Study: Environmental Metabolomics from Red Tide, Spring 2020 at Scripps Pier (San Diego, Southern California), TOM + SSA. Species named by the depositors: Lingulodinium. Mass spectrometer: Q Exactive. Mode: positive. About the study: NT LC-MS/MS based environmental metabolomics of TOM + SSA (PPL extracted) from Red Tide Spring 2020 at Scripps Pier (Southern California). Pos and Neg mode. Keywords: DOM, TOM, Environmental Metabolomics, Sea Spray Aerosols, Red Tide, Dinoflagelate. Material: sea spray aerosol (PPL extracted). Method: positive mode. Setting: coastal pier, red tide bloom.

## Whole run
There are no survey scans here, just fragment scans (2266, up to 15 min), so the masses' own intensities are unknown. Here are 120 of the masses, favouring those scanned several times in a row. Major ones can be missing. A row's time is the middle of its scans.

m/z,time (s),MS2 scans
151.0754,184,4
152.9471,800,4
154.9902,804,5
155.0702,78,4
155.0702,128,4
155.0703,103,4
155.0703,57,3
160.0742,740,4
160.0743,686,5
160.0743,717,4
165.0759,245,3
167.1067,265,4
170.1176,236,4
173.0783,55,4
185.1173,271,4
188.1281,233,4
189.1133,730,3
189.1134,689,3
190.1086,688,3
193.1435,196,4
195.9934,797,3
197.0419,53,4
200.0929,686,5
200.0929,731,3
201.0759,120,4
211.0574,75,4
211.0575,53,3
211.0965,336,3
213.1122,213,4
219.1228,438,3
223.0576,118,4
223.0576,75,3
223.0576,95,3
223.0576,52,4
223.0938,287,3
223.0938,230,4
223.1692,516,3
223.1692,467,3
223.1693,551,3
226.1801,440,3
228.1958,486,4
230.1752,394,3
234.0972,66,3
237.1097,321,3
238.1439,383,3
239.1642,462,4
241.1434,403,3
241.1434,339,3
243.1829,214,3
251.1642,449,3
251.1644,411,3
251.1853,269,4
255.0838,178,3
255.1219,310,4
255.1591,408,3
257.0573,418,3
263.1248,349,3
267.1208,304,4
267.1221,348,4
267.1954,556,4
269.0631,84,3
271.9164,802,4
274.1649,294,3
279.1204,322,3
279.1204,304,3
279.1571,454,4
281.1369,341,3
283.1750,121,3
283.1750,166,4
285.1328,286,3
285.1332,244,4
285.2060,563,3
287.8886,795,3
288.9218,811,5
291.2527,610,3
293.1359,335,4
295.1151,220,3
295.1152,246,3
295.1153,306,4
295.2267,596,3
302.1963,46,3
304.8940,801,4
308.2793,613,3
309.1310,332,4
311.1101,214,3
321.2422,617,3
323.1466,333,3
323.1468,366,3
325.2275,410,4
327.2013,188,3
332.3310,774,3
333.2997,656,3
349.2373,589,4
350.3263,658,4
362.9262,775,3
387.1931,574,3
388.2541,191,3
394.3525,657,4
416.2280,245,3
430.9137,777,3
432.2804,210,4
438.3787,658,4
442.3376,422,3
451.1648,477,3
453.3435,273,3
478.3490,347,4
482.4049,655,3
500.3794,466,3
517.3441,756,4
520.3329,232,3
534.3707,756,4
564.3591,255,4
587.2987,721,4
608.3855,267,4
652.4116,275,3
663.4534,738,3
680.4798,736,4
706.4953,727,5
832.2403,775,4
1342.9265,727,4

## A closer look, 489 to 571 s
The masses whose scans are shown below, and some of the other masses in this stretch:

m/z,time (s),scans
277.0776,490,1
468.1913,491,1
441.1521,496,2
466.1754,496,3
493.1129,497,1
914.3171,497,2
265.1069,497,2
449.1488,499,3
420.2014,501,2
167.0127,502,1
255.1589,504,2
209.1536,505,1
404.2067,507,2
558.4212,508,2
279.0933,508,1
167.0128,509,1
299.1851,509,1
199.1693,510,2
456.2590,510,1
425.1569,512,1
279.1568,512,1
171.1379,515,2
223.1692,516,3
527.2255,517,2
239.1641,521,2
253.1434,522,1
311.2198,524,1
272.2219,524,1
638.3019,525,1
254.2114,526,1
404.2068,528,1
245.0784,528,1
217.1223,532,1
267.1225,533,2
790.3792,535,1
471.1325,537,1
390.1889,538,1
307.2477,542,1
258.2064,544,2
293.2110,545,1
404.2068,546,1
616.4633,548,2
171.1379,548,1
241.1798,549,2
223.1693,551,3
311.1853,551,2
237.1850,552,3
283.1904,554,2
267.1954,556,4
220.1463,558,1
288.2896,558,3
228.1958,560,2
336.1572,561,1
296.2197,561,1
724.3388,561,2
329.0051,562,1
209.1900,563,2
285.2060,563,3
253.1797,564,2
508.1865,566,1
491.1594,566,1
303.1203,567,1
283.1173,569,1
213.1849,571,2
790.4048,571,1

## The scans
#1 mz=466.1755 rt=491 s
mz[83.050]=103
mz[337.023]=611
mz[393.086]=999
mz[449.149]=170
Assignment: Best ion formula, uncertain: C19H34NO8P2+. This ion alone may not settle the call.

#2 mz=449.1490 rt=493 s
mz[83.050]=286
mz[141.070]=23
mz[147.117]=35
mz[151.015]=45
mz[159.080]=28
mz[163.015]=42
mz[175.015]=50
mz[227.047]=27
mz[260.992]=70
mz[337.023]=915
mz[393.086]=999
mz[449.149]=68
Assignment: [M+H]+ of C19H30O8P2; best candidate, uncertain: CC(C)(C)c1ccc(OP2(=O)OCC3(COP(=O)(O)OC3)CO2)c(C(C)(C)C)c1.
Fragment ions:
- m/z 83.050 C5H7O+
- m/z 151.015 C4H8O4P+
- m/z 163.015 C5H8O4P+
- m/z 175.015 C6H8O4P+
- m/z 260.992 C5H11O8P2+ loss of C14H20
- m/z 393.086 C15H23O8P2+ loss of C4H8
- m/z 449.149 C19H31O8P2+ precursor
Chance of each structure for C19H30O8P2 [M+H]+:
- CC(C)(C)c1ccc(OP2(=O)OCC3(COP(=O)(O)OC3)CO2)c(C(C)(C)C)c1 0.51
- none of these 0.49

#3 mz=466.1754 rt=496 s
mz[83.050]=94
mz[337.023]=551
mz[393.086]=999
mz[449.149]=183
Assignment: Comes out with scan 2, and together they fit one molecule, C19H30O8P2, as [M+H]+ there and [M+NH4]+ here. The ion is then C19H34NO8P2+.

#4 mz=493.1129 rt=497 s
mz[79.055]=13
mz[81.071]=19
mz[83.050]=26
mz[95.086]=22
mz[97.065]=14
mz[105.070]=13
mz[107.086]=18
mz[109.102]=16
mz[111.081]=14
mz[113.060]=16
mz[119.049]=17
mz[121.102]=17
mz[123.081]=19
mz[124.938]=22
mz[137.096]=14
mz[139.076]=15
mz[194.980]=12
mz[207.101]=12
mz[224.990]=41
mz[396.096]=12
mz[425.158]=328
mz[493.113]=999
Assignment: Comes out with scan 2, and together they fit one molecule, C19H30O8P2, as [M+H]+ there and [M+2Na-H]+ here. Without that clue: Low-mass fragments fit 107.086 C8H11+, 95.086 C7H11+, 83.050 C5H7O+, 81.071 C6H9+.

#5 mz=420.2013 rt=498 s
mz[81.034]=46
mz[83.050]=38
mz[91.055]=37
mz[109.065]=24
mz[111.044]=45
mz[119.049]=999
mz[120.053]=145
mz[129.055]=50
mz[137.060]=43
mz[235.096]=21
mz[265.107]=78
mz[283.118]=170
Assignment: C22H30NO7+; most likely C22H26O7 as [M+NH4]+. No structure assigned.
Fragment ions:
- m/z 81.034 C5H5O+
- m/z 111.044 C6H7O2+
- m/z 119.049 C8H7O+
- m/z 129.055 C6H9O3+
- m/z 137.060 C8H9O2+
- m/z 265.107 C14H17O5+ loss of C8H13NO2
- m/z 283.118 C14H19O6+ loss of C8H11NO

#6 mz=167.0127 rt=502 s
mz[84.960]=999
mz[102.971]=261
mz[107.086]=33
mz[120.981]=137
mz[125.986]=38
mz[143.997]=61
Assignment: Reads as inorganic or metal-containing ion.

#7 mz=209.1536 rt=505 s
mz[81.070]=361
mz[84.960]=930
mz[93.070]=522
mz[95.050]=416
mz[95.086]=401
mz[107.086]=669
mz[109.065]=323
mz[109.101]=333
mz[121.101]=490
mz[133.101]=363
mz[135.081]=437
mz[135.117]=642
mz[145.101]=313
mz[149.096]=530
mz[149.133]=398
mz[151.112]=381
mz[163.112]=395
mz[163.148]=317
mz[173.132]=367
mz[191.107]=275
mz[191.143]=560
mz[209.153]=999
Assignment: The ion is C13H21O2+.
Fragment ions:
- m/z 81.070 C6H9+ loss of C7H12O2
- m/z 93.070 C7H9+ loss of C6H12O2
- m/z 95.050 C6H7O+ loss of C7H14O
- m/z 95.086 C7H11+ loss of C6H10O2
- m/z 107.086 C8H11+ loss of C5H10O2
- m/z 109.065 C7H9O+ loss of C6H12O
- m/z 109.101 C8H13+ loss of C5H8O2
- m/z 133.101 C10H13+ loss of C3H8O2
- m/z 135.081 C9H11O+ loss of C4H10O
- m/z 135.117 C10H15+ loss of C3H6O2
- m/z 145.101 C11H13+
- m/z 149.096 C10H13O+ loss of C3H8O
- m/z 149.133 C11H17+ loss of C2H4O2
- m/z 151.112 C10H15O+ loss of C3H6O
- m/z 163.112 C11H15O+ loss of C2H6O
- m/z 163.148 C12H19+ loss of CH2O2
- m/z 173.132 C13H17+ loss of 2 H2O
- m/z 191.143 C13H19O+ loss of H2O
- m/z 209.153 C13H21O2+ precursor

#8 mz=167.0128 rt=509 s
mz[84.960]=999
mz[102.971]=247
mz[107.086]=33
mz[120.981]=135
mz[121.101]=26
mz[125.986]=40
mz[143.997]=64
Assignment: Reads as inorganic or metal-containing ion.

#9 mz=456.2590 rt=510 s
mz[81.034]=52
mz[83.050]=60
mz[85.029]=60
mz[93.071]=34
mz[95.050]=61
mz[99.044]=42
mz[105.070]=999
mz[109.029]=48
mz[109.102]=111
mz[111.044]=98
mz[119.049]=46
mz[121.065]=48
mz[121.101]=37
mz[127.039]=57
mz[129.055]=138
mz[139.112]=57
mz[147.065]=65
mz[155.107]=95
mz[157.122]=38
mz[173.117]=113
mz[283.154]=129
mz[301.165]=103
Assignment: C23H38NO8+; most likely C23H34O8 as [M+NH4]+. No structure assigned.
Fragment ions:
- m/z 81.034 C5H5O+
- m/z 83.050 C5H7O+
- m/z 85.029 C4H5O2+
- m/z 95.050 C6H7O+
- m/z 99.044 C5H7O2+
- m/z 105.070 C8H9+
- m/z 109.029 C6H5O2+
- m/z 109.102 C8H13+
- m/z 111.044 C6H7O2+
- m/z 119.049 C8H7O+
- m/z 121.065 C8H9O+
- m/z 127.039 C6H7O3+
- m/z 129.055 C6H9O3+
- m/z 139.112 C9H15O+
- m/z 147.065 C6H11O4+
- m/z 155.107 C9H15O2+
- m/z 173.117 C9H17O3+
- m/z 283.154 C15H23O5+ loss of C8H15NO3
- m/z 301.165 C15H25O6+ loss of C8H13NO2

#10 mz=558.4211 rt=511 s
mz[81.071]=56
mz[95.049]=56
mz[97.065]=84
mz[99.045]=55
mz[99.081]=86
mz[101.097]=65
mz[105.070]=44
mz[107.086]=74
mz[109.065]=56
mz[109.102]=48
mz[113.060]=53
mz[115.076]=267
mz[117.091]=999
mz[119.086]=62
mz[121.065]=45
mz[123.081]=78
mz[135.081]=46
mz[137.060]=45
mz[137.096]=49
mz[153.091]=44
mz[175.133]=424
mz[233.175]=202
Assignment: [M+NH4]+ of C27H56O10; best candidate, uncertain: PPG (9), CC(O)COC(C)COC(C)COC(C)COC(C)COC(C)COC(C)COC(C)COC(C)CO.
Fragment ions:
- m/z 81.071 C6H9+
- m/z 95.049 C6H7O+
- m/z 97.065 C6H9O+
- m/z 99.045 C5H7O2+
- m/z 99.081 C6H11O+
- m/z 101.097 C6H13O+
- m/z 105.070 C8H9+
- m/z 107.086 C8H11+
- m/z 109.065 C7H9O+
- m/z 109.102 C8H13+
- m/z 113.060 C6H9O2+
- m/z 115.076 C6H11O2+
- m/z 117.091 C6H13O2+
- m/z 119.086 C9H11+
- m/z 121.065 C8H9O+
- m/z 135.081 C9H11O+
- m/z 137.060 C8H9O2+
- m/z 137.096 C9H13O+
- m/z 153.091 C9H13O2+
- m/z 175.133 C9H19O3+
- m/z 233.175 C12H25O4+
Chance of each structure for C27H56O10 [M+NH4]+:
- PPG (9), CC(O)COC(C)COC(C)COC(C)COC(C)COC(C)COC(C)COC(C)COC(C)CO 0.62
- none of these 0.38

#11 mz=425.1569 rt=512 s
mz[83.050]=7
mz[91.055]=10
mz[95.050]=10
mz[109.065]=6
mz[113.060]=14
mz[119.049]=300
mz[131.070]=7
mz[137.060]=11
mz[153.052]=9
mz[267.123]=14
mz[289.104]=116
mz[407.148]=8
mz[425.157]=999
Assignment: C22H26NaO7+; most likely C22H26O7 as [M+Na]+. No structure assigned. Likely class: Benzene and substituted derivatives.
Fragment ions:
- m/z 113.060 C6H9O2+
- m/z 119.049 C8H7O+
- m/z 267.123 C14H19O5+ loss of C8H7NaO2
- m/z 289.104 C14H18NaO5+ loss of C8H8O2
- m/z 425.157 C22H26NaO7+ precursor

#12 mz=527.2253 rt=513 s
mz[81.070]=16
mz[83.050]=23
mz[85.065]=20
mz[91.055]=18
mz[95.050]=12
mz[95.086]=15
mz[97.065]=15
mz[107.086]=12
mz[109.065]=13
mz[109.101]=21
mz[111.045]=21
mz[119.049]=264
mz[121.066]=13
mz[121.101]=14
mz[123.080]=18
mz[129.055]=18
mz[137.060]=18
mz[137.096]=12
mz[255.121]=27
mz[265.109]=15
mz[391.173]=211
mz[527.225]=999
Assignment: Best ion formula, uncertain: C27H36NaO9+.
Fragment ions:
- m/z 81.070 C6H9+
- m/z 83.050 C5H7O+
- m/z 85.065 C5H9O+
- m/z 91.055 C7H7+
- m/z 95.050 C6H7O+
- m/z 95.086 C7H11+
- m/z 97.065 C6H9O+
- m/z 107.086 C8H11+
- m/z 109.065 C7H9O+
- m/z 109.101 C8H13+
- m/z 111.045 C6H7O2+
- m/z 119.049 C8H7O+
- m/z 121.066 C8H9O+
- m/z 129.055 C6H9O3+
- m/z 137.060 C8H9O2+
- m/z 137.096 C9H13O+
- m/z 255.121 C11H20NaO5+
- m/z 265.109 C14H17O5+
- m/z 391.173 C19H28NaO7+ loss of C8H8O2
- m/z 527.225 C27H36NaO9+ precursor

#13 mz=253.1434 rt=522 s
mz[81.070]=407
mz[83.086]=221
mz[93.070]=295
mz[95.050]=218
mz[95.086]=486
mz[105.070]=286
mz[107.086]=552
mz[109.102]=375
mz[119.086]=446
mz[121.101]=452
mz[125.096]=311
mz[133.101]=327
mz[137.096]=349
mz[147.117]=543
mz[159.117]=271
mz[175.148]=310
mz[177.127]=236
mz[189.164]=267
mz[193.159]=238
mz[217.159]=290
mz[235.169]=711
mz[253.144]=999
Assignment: The ion is C14H21O4+. This ion alone may not settle the call.
Fragment ions:
- m/z 81.070 C6H9+ loss of C8H12O4
- m/z 83.086 C6H11+ loss of C8H10O4
- m/z 93.070 C7H9+ loss of C7H12O4
- m/z 95.050 C6H7O+ loss of C8H14O3
- m/z 95.086 C7H11+ loss of C7H10O4
- m/z 105.070 C8H9+ loss of C6H12O4
- m/z 107.086 C8H11+ loss of C6H10O4
- m/z 109.102 C8H13+ loss of C6H8O4
- m/z 119.086 C9H11+ loss of C5H10O4
- m/z 125.096 C8H13O+ loss of C6H8O3
- m/z 133.101 C10H13+ loss of C4H8O4
- m/z 137.096 C9H13O+ loss of C5H8O3
- m/z 147.117 C11H15+ loss of C3H6O4
- m/z 159.117 C12H15+ loss of C2H6O4
- m/z 175.148 C13H19+ loss of CH2O4
- m/z 177.127 C12H17O+ loss of C2H4O3
- m/z 253.144 C14H21O4+ precursor

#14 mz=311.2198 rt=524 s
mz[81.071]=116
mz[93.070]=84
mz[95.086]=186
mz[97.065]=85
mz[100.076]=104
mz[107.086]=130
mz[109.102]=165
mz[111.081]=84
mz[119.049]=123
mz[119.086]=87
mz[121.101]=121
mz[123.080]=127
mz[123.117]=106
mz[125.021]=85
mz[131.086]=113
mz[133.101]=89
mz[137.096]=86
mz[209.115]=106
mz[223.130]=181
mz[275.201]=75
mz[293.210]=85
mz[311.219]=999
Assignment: Neutral losses: H2O to 293.210, 2 H2O to 275.201. Low-mass fragments fit 111.081 C7H11O+, 109.102 C8H13+, 107.086 C8H11+, 100.076 C5H10NO+, 97.065 C6H9O+, 95.086 C7H11+, 93.070 C7H9+, 81.071 C6H9+.

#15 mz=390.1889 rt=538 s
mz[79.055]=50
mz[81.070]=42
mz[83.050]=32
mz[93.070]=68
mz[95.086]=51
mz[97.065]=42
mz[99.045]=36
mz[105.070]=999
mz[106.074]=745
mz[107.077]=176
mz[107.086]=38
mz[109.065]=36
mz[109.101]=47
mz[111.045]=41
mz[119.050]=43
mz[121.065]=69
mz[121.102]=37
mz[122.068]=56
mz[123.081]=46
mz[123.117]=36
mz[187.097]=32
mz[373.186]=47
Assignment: Low-mass fragments fit 121.065 C8H9O+, 105.070 C8H9+, 95.086 C7H11+, 93.070 C7H9+.

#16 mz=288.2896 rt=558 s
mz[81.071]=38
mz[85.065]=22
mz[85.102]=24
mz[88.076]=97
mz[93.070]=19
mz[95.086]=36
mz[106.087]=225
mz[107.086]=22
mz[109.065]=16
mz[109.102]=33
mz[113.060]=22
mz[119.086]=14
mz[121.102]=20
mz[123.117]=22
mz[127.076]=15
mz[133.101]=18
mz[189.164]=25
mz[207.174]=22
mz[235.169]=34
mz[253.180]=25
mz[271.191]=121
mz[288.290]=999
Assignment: Best ion formula, uncertain: C17H38NO2+.
Fragment ions:
- m/z 81.071 C6H9+
- m/z 85.065 C5H9O+
- m/z 85.102 C6H13+
- m/z 88.076 C4H10NO+
- m/z 93.070 C7H9+
- m/z 95.086 C7H11+
- m/z 106.087 C4H12NO2+ loss of C13H26
- m/z 107.086 C8H11+
- m/z 109.102 C8H13+
- m/z 123.117 C9H15+
- m/z 288.290 C17H38NO2+ precursor

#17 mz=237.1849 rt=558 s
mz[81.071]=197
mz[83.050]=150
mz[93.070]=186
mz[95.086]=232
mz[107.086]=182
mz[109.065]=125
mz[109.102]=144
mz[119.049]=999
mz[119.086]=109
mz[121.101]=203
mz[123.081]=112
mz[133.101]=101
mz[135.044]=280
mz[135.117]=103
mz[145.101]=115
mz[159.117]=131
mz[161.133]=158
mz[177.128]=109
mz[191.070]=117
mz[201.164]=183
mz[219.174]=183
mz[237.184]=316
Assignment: The ion is C15H25O2+.
Fragment ions:
- m/z 81.071 C6H9+ loss of C9H16O2
- m/z 83.050 C5H7O+ loss of C10H18O
- m/z 93.070 C7H9+ loss of C8H16O2
- m/z 95.086 C7H11+ loss of C8H14O2
- m/z 107.086 C8H11+ loss of C7H14O2
- m/z 109.065 C7H9O+ loss of C8H16O
- m/z 109.102 C8H13+ loss of C7H12O2
- m/z 119.049 C8H7O+
- m/z 119.086 C9H11+ loss of C6H14O2
- m/z 133.101 C10H13+ loss of C5H12O2
- m/z 135.117 C10H15+ loss of C5H10O2
- m/z 159.117 C12H15+
- m/z 161.133 C12H17+ loss of C3H8O2
- m/z 177.128 C12H17O+ loss of C3H8O
- m/z 201.164 C15H21+ loss of 2 H2O
- m/z 219.174 C15H23O+ loss of H2O
- m/z 237.184 C15H25O2+ precursor

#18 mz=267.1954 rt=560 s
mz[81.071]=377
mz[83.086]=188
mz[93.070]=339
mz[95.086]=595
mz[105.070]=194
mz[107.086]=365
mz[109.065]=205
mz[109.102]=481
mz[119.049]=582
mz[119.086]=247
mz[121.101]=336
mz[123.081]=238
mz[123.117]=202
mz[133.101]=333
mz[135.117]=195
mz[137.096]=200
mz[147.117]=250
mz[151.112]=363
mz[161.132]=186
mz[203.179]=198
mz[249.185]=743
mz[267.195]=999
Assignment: The ion is C16H27O3+.
Fragment ions:
- m/z 81.071 C6H9+ loss of C10H18O3
- m/z 83.086 C6H11+ loss of C10H16O3
- m/z 93.070 C7H9+ loss of C9H18O3
- m/z 95.086 C7H11+ loss of C9H16O3
- m/z 105.070 C8H9+ loss of C8H18O3
- m/z 107.086 C8H11+ loss of C8H16O3
- m/z 109.065 C7H9O+ loss of C9H18O2
- m/z 109.102 C8H13+ loss of C8H14O3
- m/z 119.049 C8H7O+
- m/z 119.086 C9H11+ loss of C7H16O3
- m/z 123.117 C9H15+ loss of C7H12O3
- m/z 133.101 C10H13+ loss of C6H14O3
- m/z 135.117 C10H15+ loss of C6H12O3
- m/z 137.096 C9H13O+ loss of C7H14O2
- m/z 147.117 C11H15+ loss of C5H12O3
- m/z 151.112 C10H15O+ loss of C6H12O2
- m/z 161.132 C12H17+ loss of C4H10O3
- m/z 203.179 C15H23+ loss of CH2O2 + H2O
- m/z 249.185 C16H25O2+ loss of H2O
- m/z 267.195 C16H27O3+ precursor

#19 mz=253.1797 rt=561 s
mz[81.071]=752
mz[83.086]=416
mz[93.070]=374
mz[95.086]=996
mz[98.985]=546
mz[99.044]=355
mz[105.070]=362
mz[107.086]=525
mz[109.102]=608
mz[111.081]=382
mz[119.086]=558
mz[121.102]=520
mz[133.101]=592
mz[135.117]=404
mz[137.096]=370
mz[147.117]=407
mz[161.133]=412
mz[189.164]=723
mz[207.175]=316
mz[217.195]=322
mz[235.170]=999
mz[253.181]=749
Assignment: The ion is C15H25O3+.
Fragment ions:
- m/z 81.071 C6H9+ loss of C9H16O3
- m/z 83.086 C6H11+ loss of C9H14O3
- m/z 93.070 C7H9+ loss of C8H16O3
- m/z 95.086 C7H11+ loss of C8H14O3
- m/z 99.044 C5H7O2+ loss of C10H18O
- m/z 105.070 C8H9+ loss of C7H16O3
- m/z 107.086 C8H11+ loss of C7H14O3
- m/z 109.102 C8H13+ loss of C7H12O3
- m/z 111.081 C7H11O+ loss of C8H14O2
- m/z 119.086 C9H11+ loss of C6H14O3
- m/z 133.101 C10H13+ loss of C5H12O3
- m/z 135.117 C10H15+ loss of C5H10O3
- m/z 137.096 C9H13O+ loss of C6H12O2
- m/z 147.117 C11H15+ loss of C4H10O3
- m/z 161.133 C12H17+ loss of C3H8O3
- m/z 189.164 C14H21+ loss of CH2O2 + H2O
- m/z 207.175 C14H23O+ loss of CH2O2
- m/z 235.170 C15H23O2+ loss of H2O
- m/z 253.181 C15H25O3+ precursor

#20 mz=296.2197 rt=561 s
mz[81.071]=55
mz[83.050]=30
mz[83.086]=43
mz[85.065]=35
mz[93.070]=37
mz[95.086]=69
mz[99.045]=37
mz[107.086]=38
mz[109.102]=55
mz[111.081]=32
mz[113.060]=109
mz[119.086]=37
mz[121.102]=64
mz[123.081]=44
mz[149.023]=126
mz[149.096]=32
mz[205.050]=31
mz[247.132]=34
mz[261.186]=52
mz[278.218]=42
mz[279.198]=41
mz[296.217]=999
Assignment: Low-mass fragments fit 95.086 C7H11+, 93.070 C7H9+, 85.065 C5H9O+, 83.086 C6H11+, 83.050 C5H7O+, 81.071 C6H9+.

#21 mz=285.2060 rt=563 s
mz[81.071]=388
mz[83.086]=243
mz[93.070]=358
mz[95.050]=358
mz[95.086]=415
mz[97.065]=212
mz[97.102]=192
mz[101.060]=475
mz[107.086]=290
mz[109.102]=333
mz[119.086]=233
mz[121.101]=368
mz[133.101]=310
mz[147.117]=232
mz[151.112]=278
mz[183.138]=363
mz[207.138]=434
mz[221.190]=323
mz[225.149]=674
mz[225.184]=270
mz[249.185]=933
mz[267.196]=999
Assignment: The ion is C16H29O4+.
Fragment ions:
- m/z 81.071 C6H9+
- m/z 83.086 C6H11+
- m/z 93.070 C7H9+ loss of C9H20O4
- m/z 95.050 C6H7O+ loss of C10H22O3
- m/z 95.086 C7H11+ loss of C9H18O4
- m/z 97.065 C6H9O+ loss of C10H20O3
- m/z 97.102 C7H13+ loss of C9H16O4
- m/z 101.060 C5H9O2+ loss of C11H20O2
- m/z 107.086 C8H11+ loss of C8H18O4
- m/z 109.102 C8H13+ loss of C8H16O4
- m/z 119.086 C9H11+
- m/z 133.101 C10H13+
- m/z 147.117 C11H15+
- m/z 151.112 C10H15O+ loss of C6H14O3
- m/z 183.138 C11H19O2+ loss of C5H10O2
- m/z 207.138 C13H19O2+
- m/z 221.190 C15H25O+ loss of CH2O2 + H2O
- m/z 225.149 C13H21O3+ loss of C3H8O
- m/z 249.185 C16H25O2+ loss of 2 H2O
- m/z 267.196 C16H27O3+ loss of H2O

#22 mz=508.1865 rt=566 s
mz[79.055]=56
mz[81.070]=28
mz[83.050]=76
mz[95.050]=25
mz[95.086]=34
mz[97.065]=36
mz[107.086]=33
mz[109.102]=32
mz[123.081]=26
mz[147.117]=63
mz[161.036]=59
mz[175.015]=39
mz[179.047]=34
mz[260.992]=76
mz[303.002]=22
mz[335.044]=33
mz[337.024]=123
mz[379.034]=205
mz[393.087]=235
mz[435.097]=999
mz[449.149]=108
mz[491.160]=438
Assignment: Low-mass fragments fit 147.117 C11H15+, 83.050 C5H7O+, 79.055 C6H7+. Formula candidates: C21H36NO9P2+, score 0.13.

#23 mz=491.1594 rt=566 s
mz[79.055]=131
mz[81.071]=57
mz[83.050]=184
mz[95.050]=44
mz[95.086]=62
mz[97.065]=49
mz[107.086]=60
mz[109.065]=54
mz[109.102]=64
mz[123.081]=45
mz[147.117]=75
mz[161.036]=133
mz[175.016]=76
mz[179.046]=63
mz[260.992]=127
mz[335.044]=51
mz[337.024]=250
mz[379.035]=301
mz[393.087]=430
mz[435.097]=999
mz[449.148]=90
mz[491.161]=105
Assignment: Neutral losses: C4H8 to 435.097. Low-mass fragments fit 147.117 C11H15+, 109.102 C8H13+, 109.065 C7H9O+, 107.086 C8H11+, 95.086 C7H11+, 83.050 C5H7O+, 81.071 C6H9+, 79.055 C6H7+.

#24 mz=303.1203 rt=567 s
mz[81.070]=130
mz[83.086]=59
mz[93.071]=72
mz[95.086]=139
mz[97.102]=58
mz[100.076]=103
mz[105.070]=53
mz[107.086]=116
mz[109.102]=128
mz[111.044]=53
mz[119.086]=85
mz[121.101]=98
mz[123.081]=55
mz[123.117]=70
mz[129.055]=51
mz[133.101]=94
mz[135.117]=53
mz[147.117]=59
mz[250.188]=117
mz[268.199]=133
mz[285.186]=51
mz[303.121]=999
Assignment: The ion is C15H20NaO5+.
Fragment ions:
- m/z 81.070 C6H9+
- m/z 83.086 C6H11+
- m/z 93.071 C7H9+
- m/z 95.086 C7H11+
- m/z 97.102 C7H13+
- m/z 105.070 C8H9+ loss of C7H11NaO5
- m/z 107.086 C8H11+ loss of C7H9NaO5
- m/z 109.102 C8H13+ loss of C7H7NaO5
- m/z 111.044 C6H7O2+ loss of C9H13NaO3
- m/z 119.086 C9H11+ loss of C6H9NaO5
- m/z 123.117 C9H15+ loss of C6H5NaO5
- m/z 129.055 C6H9O3+ loss of C9H11NaO2
- m/z 133.101 C10H13+ loss of C5H7NaO5
- m/z 135.117 C10H15+ loss of C5H5NaO5
- m/z 147.117 C11H15+ loss of C4H5NaO5
- m/z 303.121 C15H20NaO5+ precursor

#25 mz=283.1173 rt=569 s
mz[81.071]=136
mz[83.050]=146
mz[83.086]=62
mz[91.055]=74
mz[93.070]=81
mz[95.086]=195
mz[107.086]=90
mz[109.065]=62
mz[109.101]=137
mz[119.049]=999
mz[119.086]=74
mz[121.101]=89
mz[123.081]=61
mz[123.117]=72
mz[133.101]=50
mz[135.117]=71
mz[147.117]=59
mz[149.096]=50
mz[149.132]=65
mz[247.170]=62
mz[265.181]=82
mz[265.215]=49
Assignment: Formula candidates: C14H19O6+, score 0.84. The first would be C14H18O6 as [M+H]+. Under C14H19O6+: peaks explained: 149.132 C11H17+, 149.096 C10H13O+, 147.117 C11H15+, 135.117 C10H15+, 133.101 C10H13+, 123.117 C9H15+, 119.086 C9H11+, 119.049 C8H7O+, 109.101 C8H13+, 109.065 C7H9O+, 107.086 C8H11+, 95.086 C7H11+, 93.070 C7H9+, 91.055 C7H7+, 83.086 C6H11+, 83.050 C5H7O+, 81.071 C6H9+.

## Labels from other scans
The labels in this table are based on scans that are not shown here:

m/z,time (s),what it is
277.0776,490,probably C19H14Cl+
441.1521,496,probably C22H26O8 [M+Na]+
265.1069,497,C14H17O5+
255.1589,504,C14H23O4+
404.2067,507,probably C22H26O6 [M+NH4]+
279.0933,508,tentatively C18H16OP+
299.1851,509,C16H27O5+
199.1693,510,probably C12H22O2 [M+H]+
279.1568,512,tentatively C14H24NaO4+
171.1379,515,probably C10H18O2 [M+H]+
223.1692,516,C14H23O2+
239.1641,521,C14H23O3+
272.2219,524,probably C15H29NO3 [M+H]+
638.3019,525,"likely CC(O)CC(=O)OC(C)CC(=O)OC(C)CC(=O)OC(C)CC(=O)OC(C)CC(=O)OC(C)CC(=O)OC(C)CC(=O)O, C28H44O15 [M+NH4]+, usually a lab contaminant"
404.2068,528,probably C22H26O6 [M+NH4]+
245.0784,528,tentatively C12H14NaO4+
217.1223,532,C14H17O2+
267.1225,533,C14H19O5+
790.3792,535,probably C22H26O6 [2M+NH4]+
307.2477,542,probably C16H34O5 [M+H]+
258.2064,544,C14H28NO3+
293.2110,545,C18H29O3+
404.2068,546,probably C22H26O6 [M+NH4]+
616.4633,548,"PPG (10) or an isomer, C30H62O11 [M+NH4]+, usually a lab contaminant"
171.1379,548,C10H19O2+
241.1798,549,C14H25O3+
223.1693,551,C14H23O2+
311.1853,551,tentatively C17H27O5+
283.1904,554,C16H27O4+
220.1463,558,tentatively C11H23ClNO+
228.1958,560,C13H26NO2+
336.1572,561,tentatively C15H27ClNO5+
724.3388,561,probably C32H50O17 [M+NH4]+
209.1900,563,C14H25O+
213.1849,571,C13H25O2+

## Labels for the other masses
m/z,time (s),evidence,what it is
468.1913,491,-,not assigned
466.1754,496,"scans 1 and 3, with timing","probably [M+NH4]+ of the molecule that gives 449.1488 (C19H30O8P2), usually a lab contaminant"
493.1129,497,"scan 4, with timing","probably [M+2Na-H]+ of the molecule that gives 449.1488 (C19H30O8P2), usually a lab contaminant"
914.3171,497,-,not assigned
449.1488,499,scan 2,"tentatively CC(C)(C)c1ccc(OP2(=O)OCC3(COP(=O)(O)OC3)CO2)c(C(C)(C)C)c1, C19H30O8P2 [M+H]+, usually a lab contaminant"
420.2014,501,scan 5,probably C22H26O7 [M+NH4]+
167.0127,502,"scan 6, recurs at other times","probably an inorganic or metal-containing ion (perhaps background, or a peak's tail)"
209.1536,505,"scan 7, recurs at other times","C13H21O2+ (perhaps background, or a peak's tail)"
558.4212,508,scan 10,"tentatively PPG (9), C27H56O10 [M+NH4]+, usually a lab contaminant"
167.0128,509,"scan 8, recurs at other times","probably an inorganic or metal-containing ion (perhaps background, or a peak's tail)"
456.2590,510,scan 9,probably C23H34O8 [M+NH4]+
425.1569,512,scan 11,probably C22H26O7 [M+Na]+
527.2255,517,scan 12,tentatively C27H36NaO9+
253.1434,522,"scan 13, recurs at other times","probably C14H21O4+ (perhaps background, or a peak's tail)"
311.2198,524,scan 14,not assigned
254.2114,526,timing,probably [M+H-H2O]+ of the molecule that gives 272.2219 (C15H29NO3)
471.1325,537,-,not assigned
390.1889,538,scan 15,not assigned
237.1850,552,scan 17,C15H25O2+
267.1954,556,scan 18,C16H27O3+
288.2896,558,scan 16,tentatively C17H38NO2+
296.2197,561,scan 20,not assigned
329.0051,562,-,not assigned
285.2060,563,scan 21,C16H29O4+
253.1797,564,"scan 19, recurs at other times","C15H25O3+ (perhaps background, or a peak's tail)"
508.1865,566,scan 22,not assigned
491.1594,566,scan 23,not assigned
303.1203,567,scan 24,C15H20NaO5+
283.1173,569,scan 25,not assigned
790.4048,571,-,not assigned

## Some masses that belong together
- At 499 s, 3 masses probably come from one molecule, tentatively CC(C)(C)c1ccc(OP2(=O)OCC3(COP(=O)(O)OC3)CO2)c(C(C)(C)C)c1 (C19H30O8P2), usually a lab contaminant: 449.1488 [M+H]+, 466.1754 [M+NH4]+ and 493.1129 [M+2Na-H]+.
- At 524 s, 2 masses probably come from one molecule, C15H29NO3: 272.2219 [M+H]+ and 254.2114 [M+H-H2O]+.